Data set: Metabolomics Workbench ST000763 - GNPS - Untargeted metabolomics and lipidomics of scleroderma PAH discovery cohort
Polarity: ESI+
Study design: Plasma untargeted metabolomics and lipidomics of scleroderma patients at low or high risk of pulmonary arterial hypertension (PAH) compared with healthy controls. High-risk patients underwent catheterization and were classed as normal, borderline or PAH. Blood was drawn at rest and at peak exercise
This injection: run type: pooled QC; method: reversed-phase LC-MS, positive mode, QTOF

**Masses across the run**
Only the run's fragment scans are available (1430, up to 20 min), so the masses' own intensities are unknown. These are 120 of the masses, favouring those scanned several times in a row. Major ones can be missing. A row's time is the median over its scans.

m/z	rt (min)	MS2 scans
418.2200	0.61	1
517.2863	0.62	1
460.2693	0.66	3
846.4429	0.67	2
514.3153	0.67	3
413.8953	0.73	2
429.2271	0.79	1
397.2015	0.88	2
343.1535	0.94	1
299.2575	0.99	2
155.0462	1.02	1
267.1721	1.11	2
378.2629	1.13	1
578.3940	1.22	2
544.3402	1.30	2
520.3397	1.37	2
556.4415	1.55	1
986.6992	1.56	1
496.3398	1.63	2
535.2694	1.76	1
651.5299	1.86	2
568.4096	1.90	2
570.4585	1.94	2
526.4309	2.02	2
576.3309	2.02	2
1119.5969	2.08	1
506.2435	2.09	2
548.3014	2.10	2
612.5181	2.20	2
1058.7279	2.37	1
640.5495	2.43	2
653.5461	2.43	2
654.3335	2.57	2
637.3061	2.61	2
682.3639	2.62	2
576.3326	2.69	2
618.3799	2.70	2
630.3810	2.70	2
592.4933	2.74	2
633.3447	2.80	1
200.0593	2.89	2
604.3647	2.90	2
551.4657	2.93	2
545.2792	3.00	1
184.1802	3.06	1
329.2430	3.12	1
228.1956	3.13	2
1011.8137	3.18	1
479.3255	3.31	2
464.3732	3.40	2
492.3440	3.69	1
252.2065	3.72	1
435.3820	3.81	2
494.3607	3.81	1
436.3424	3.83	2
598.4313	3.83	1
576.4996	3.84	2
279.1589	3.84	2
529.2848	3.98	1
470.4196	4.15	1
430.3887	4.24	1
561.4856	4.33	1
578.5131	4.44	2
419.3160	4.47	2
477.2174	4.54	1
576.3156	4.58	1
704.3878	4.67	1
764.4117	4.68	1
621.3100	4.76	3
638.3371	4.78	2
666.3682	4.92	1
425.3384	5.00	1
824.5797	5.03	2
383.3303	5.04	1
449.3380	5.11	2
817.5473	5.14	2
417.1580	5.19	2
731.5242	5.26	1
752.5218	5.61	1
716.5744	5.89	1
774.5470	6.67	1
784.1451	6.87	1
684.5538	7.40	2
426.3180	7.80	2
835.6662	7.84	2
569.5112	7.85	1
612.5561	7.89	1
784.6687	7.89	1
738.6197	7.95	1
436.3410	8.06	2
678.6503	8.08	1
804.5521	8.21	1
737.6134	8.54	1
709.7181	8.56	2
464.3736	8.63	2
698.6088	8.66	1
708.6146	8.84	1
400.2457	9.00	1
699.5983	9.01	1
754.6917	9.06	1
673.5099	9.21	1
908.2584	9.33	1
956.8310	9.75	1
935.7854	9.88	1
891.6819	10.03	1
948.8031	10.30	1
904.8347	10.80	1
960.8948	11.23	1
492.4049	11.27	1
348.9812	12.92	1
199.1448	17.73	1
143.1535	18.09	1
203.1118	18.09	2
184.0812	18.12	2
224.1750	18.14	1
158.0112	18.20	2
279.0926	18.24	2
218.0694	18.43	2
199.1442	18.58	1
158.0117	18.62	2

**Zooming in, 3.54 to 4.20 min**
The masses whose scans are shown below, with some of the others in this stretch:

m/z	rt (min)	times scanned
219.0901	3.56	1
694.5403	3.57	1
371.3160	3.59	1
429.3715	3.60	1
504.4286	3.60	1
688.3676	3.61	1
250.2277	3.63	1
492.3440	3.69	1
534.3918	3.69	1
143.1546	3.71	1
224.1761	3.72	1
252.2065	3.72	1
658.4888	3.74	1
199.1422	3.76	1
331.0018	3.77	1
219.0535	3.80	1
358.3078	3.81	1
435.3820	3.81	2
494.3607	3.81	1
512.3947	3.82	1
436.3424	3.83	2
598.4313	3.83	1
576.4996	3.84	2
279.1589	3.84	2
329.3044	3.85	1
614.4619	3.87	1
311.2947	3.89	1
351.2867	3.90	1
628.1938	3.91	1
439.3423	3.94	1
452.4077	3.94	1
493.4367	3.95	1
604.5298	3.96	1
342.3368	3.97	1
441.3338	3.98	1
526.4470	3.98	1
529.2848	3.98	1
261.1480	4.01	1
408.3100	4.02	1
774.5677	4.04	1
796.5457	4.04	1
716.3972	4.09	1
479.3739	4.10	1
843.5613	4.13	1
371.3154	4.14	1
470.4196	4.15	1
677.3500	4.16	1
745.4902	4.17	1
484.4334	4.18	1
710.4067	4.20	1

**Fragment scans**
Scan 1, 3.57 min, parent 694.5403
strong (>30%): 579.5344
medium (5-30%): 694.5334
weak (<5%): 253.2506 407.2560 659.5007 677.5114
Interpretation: Ion formula C37H77NO8P+; adduct and structure open.

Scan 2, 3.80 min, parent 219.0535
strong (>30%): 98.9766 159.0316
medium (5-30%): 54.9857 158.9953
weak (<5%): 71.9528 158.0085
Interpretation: Likely metal adduct ion.

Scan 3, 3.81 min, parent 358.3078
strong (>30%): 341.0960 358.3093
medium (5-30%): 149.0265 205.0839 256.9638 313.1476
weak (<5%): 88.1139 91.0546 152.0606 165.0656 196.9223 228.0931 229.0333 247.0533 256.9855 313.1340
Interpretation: Ion formula C22H41NNaO+; adduct and structure open. This ion alone may not settle the call. Some main peaks are unassigned, so the spectrum may be mixed.

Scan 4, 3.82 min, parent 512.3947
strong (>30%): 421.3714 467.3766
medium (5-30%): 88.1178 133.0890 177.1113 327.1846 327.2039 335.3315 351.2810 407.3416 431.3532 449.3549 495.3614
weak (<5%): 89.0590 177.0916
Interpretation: Ion C29H54NO6+, likely [M+NH4]+ of C29H50O6; structure open. This scan alone may not settle the call.
Assigned peaks:
m/z 467.3766 C28H51O5+ loss of CH3NO
m/z 431.3532 C28H47O3+
m/z 421.3714 C27H49O3+ loss of C2H5NO3
m/z 407.3416 C25H45NO3+•
m/z 335.3315 C23H43O+
m/z 327.2039 C17H29NO5+•
m/z 177.0916 C11H13O2+

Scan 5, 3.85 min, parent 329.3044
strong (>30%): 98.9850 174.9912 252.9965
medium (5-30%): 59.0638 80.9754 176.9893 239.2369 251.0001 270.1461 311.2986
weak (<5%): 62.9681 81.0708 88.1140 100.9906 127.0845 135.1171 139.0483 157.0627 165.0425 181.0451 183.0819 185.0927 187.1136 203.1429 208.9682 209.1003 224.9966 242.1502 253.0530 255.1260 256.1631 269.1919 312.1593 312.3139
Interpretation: Ion C20H41O3+, likely [M+H]+ of C20H40O3; structure open. Some main peaks are unassigned, so the spectrum may be mixed.

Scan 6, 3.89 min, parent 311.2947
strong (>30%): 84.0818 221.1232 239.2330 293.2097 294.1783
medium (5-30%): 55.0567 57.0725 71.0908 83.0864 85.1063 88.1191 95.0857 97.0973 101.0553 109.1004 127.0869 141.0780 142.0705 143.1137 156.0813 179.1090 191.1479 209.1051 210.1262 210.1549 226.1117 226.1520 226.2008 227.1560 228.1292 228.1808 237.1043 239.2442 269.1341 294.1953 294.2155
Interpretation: Small ions: 95.0857 C7H11+, 84.0818 C5H10N+, 83.0864 C6H11+. Commonly read as 84.0818 (lysine or pipecolate immonium), though other structures fit.

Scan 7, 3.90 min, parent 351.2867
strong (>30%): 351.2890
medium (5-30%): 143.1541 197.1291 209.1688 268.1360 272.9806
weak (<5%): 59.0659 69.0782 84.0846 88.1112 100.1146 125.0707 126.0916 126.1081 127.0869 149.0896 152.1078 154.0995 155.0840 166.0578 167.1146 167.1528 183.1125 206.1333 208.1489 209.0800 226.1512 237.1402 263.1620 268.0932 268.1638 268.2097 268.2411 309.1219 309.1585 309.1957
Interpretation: Comes out with scan 5, and the two masses fit one molecule, C20H40O3, as [M+H]+ there and [M+Na]+ here. That would make the ion C20H40NaO3+.

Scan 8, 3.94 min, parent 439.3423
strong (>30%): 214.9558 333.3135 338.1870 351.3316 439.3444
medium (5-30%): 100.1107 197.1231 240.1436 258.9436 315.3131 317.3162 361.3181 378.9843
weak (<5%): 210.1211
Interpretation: Best ion formula, uncertain: C26H47O5+. This scan alone may not settle the call.

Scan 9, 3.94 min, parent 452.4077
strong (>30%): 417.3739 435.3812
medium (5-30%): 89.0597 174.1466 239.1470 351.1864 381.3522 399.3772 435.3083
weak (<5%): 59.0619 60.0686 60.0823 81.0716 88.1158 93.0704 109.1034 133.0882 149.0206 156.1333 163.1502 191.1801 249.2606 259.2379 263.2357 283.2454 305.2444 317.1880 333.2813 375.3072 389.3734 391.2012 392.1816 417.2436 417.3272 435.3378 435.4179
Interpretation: Precursor loses NH3 to 435.3812. Small ions: 89.0597 C4H9O2+.

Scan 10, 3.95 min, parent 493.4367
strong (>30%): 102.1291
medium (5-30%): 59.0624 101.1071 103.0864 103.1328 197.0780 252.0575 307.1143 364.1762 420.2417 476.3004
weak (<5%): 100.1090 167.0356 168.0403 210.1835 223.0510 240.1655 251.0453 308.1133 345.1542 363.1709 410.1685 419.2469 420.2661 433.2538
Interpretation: Best ion formula, uncertain: C30H57N2O3+. This ion alone may not settle the call.

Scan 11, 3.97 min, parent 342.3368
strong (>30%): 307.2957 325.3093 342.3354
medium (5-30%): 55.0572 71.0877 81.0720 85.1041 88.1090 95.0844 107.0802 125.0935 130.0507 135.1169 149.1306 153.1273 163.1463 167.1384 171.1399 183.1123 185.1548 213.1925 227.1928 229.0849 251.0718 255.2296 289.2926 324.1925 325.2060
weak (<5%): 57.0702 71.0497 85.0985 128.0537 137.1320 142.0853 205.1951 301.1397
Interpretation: Best ion formula, uncertain: C21H44NO2+.

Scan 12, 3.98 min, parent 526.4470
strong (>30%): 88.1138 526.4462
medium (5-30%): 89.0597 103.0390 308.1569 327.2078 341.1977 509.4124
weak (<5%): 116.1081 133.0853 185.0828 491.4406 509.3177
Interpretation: Small ions: 116.1081 C6H14NO+, 103.0390 C4H7O3+, 89.0597 C4H9O2+.

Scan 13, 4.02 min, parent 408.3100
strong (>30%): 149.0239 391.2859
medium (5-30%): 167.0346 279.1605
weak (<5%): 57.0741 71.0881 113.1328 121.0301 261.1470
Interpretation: Ion C24H42NO4+, likely [M+NH4]+ of C24H38O4; structure open. Class: Benzene and substituted derivatives.
Assigned peaks:
m/z 391.2859 C24H39O4+ loss of NH3
m/z 279.1605 C16H23O4+
m/z 167.0346 C8H7O4+
m/z 149.0239 C8H5O3+

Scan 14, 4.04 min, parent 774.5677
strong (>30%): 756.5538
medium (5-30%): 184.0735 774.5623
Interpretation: Likely the lipid PC 34:2;O (C42H80NO9P, [M+H]+).
Assigned peaks:
m/z 774.5623 C42H81NO9P+ (precursor)
m/z 756.5538 C42H79NO8P+ loss of H2O
m/z 184.0735 C5H15NO4P+

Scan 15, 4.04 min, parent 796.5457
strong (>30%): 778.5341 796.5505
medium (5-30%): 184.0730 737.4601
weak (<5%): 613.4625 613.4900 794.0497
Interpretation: Best ion formula, uncertain: C44H79NO9P+. This scan alone may not settle the call.

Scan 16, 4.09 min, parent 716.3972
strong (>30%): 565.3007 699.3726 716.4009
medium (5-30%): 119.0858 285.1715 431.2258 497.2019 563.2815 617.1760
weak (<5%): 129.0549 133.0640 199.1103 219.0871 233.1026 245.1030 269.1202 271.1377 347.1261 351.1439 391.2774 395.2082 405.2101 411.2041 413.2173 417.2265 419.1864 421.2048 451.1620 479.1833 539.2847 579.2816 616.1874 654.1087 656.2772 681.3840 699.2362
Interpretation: Tentative formulas, best first: C34H58N3O13+ 0.45. Precursor loses NH3 to 699.3726. Small ions: 119.0858 C9H11+.

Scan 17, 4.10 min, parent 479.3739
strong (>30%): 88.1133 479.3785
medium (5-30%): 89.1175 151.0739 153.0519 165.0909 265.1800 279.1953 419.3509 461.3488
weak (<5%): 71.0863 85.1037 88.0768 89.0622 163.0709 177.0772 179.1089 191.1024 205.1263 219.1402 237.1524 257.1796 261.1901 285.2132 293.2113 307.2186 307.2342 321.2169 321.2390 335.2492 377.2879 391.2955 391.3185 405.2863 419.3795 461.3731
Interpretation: Small ions: 88.1133 C5H14N+, 88.0768 C4H10NO+.

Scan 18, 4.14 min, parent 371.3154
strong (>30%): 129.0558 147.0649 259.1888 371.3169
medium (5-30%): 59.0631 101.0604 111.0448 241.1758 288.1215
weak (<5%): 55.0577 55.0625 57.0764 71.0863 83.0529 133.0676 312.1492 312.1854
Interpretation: Ion formula C22H43O4+; adduct and structure open. This scan alone may not settle the call.
Assigned peaks:
m/z 371.3169 C22H43O4+ (precursor)
m/z 147.0649 C6H11O4+
m/z 129.0558 C6H9O3+
m/z 111.0448 C6H7O2+
m/z 101.0604 C5H9O2+

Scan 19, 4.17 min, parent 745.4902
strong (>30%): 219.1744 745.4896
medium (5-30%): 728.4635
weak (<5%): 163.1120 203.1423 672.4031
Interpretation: [M+NH4]+ of C44H61N3O6; best candidate, uncertain: CC(C)(C)c1cc(Cn2c(=O)n(Cc3cc(C(C)(C)C)c(O)c(C(C)(C)C)c3)c(=O)n(Cc3cc(C(C)(C)C)c(O)c(C(C)(C)C)c3)c2=O)ccc1O. Class: Benzene and substituted derivatives.
Assigned peaks:
m/z 745.4896 C44H65N4O6+ (precursor)
m/z 728.4635 C44H62N3O6+ loss of NH3
m/z 219.1744 C15H23O+
m/z 163.1120 C11H15O+
Possible structures for C44H61N3O6 [M+NH4]+ (probability):
CC(C)(C)c1cc(Cn2c(=O)n(Cc3cc(C(C)(C)C)c(O)c(C(C)(C)C)c3)c(=O)n(Cc3cc(C(C)(C)C)c(O)c(C(C)(C)C)c3)c2=O)ccc1O: 0.67
something else: 0.33

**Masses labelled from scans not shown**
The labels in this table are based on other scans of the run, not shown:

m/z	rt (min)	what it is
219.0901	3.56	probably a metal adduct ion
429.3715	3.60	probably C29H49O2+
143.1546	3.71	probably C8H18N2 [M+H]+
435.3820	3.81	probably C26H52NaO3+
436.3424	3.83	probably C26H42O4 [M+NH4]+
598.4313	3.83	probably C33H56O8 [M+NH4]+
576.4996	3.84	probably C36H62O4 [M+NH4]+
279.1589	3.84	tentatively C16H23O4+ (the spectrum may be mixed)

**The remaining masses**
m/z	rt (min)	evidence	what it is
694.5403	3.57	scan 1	probably C37H77NO8P+
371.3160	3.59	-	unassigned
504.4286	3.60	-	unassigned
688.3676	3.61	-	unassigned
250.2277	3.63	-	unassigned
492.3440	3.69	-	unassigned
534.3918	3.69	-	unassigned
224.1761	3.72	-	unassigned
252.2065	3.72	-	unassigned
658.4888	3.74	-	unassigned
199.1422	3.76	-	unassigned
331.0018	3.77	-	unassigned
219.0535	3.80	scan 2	probably a metal adduct ion
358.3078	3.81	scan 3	probably C22H41NNaO+ (the spectrum may be mixed)
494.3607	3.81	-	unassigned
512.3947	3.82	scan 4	probably C29H50O6 [M+NH4]+
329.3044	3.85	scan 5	probably C20H40O3 [M+H]+ (the spectrum may be mixed)
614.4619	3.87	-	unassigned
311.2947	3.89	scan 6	unassigned
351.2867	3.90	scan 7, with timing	probably [M+Na]+ of the molecule that gives 329.3044 (C20H40O3)
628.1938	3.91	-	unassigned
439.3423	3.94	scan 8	tentatively C26H47O5+
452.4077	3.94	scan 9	unassigned
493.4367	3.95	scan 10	tentatively C30H57N2O3+
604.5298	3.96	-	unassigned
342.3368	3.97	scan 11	tentatively C21H44NO2+
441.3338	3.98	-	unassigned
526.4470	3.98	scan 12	unassigned
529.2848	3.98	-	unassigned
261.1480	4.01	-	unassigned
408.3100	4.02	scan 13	probably C24H38O4 [M+NH4]+
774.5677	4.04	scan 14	likely PC 34:2;O, C42H80NO9P [M+H]+
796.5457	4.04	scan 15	tentatively C44H79NO9P+
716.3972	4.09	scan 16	unassigned
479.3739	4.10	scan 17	unassigned
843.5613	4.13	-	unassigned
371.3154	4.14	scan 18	probably C22H43O4+
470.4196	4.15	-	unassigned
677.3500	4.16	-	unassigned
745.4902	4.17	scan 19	tentatively CC(C)(C)c1cc(Cn2c(=O)n(Cc3cc(C(C)(C)C)c(O)c(C(C)(C)C)c3)c(=O)n(Cc3cc(C(C)(C)C)c(O)c(C(C)(C)C)c3)c2=O)ccc1O, C44H61N3O6 [M+NH4]+, usually a lab contaminant
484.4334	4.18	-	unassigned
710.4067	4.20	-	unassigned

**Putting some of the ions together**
- At 3.85 min, 2 masses probably come from one molecule, C20H40O3: 329.3044 [M+H]+ and 351.2867 [M+Na]+.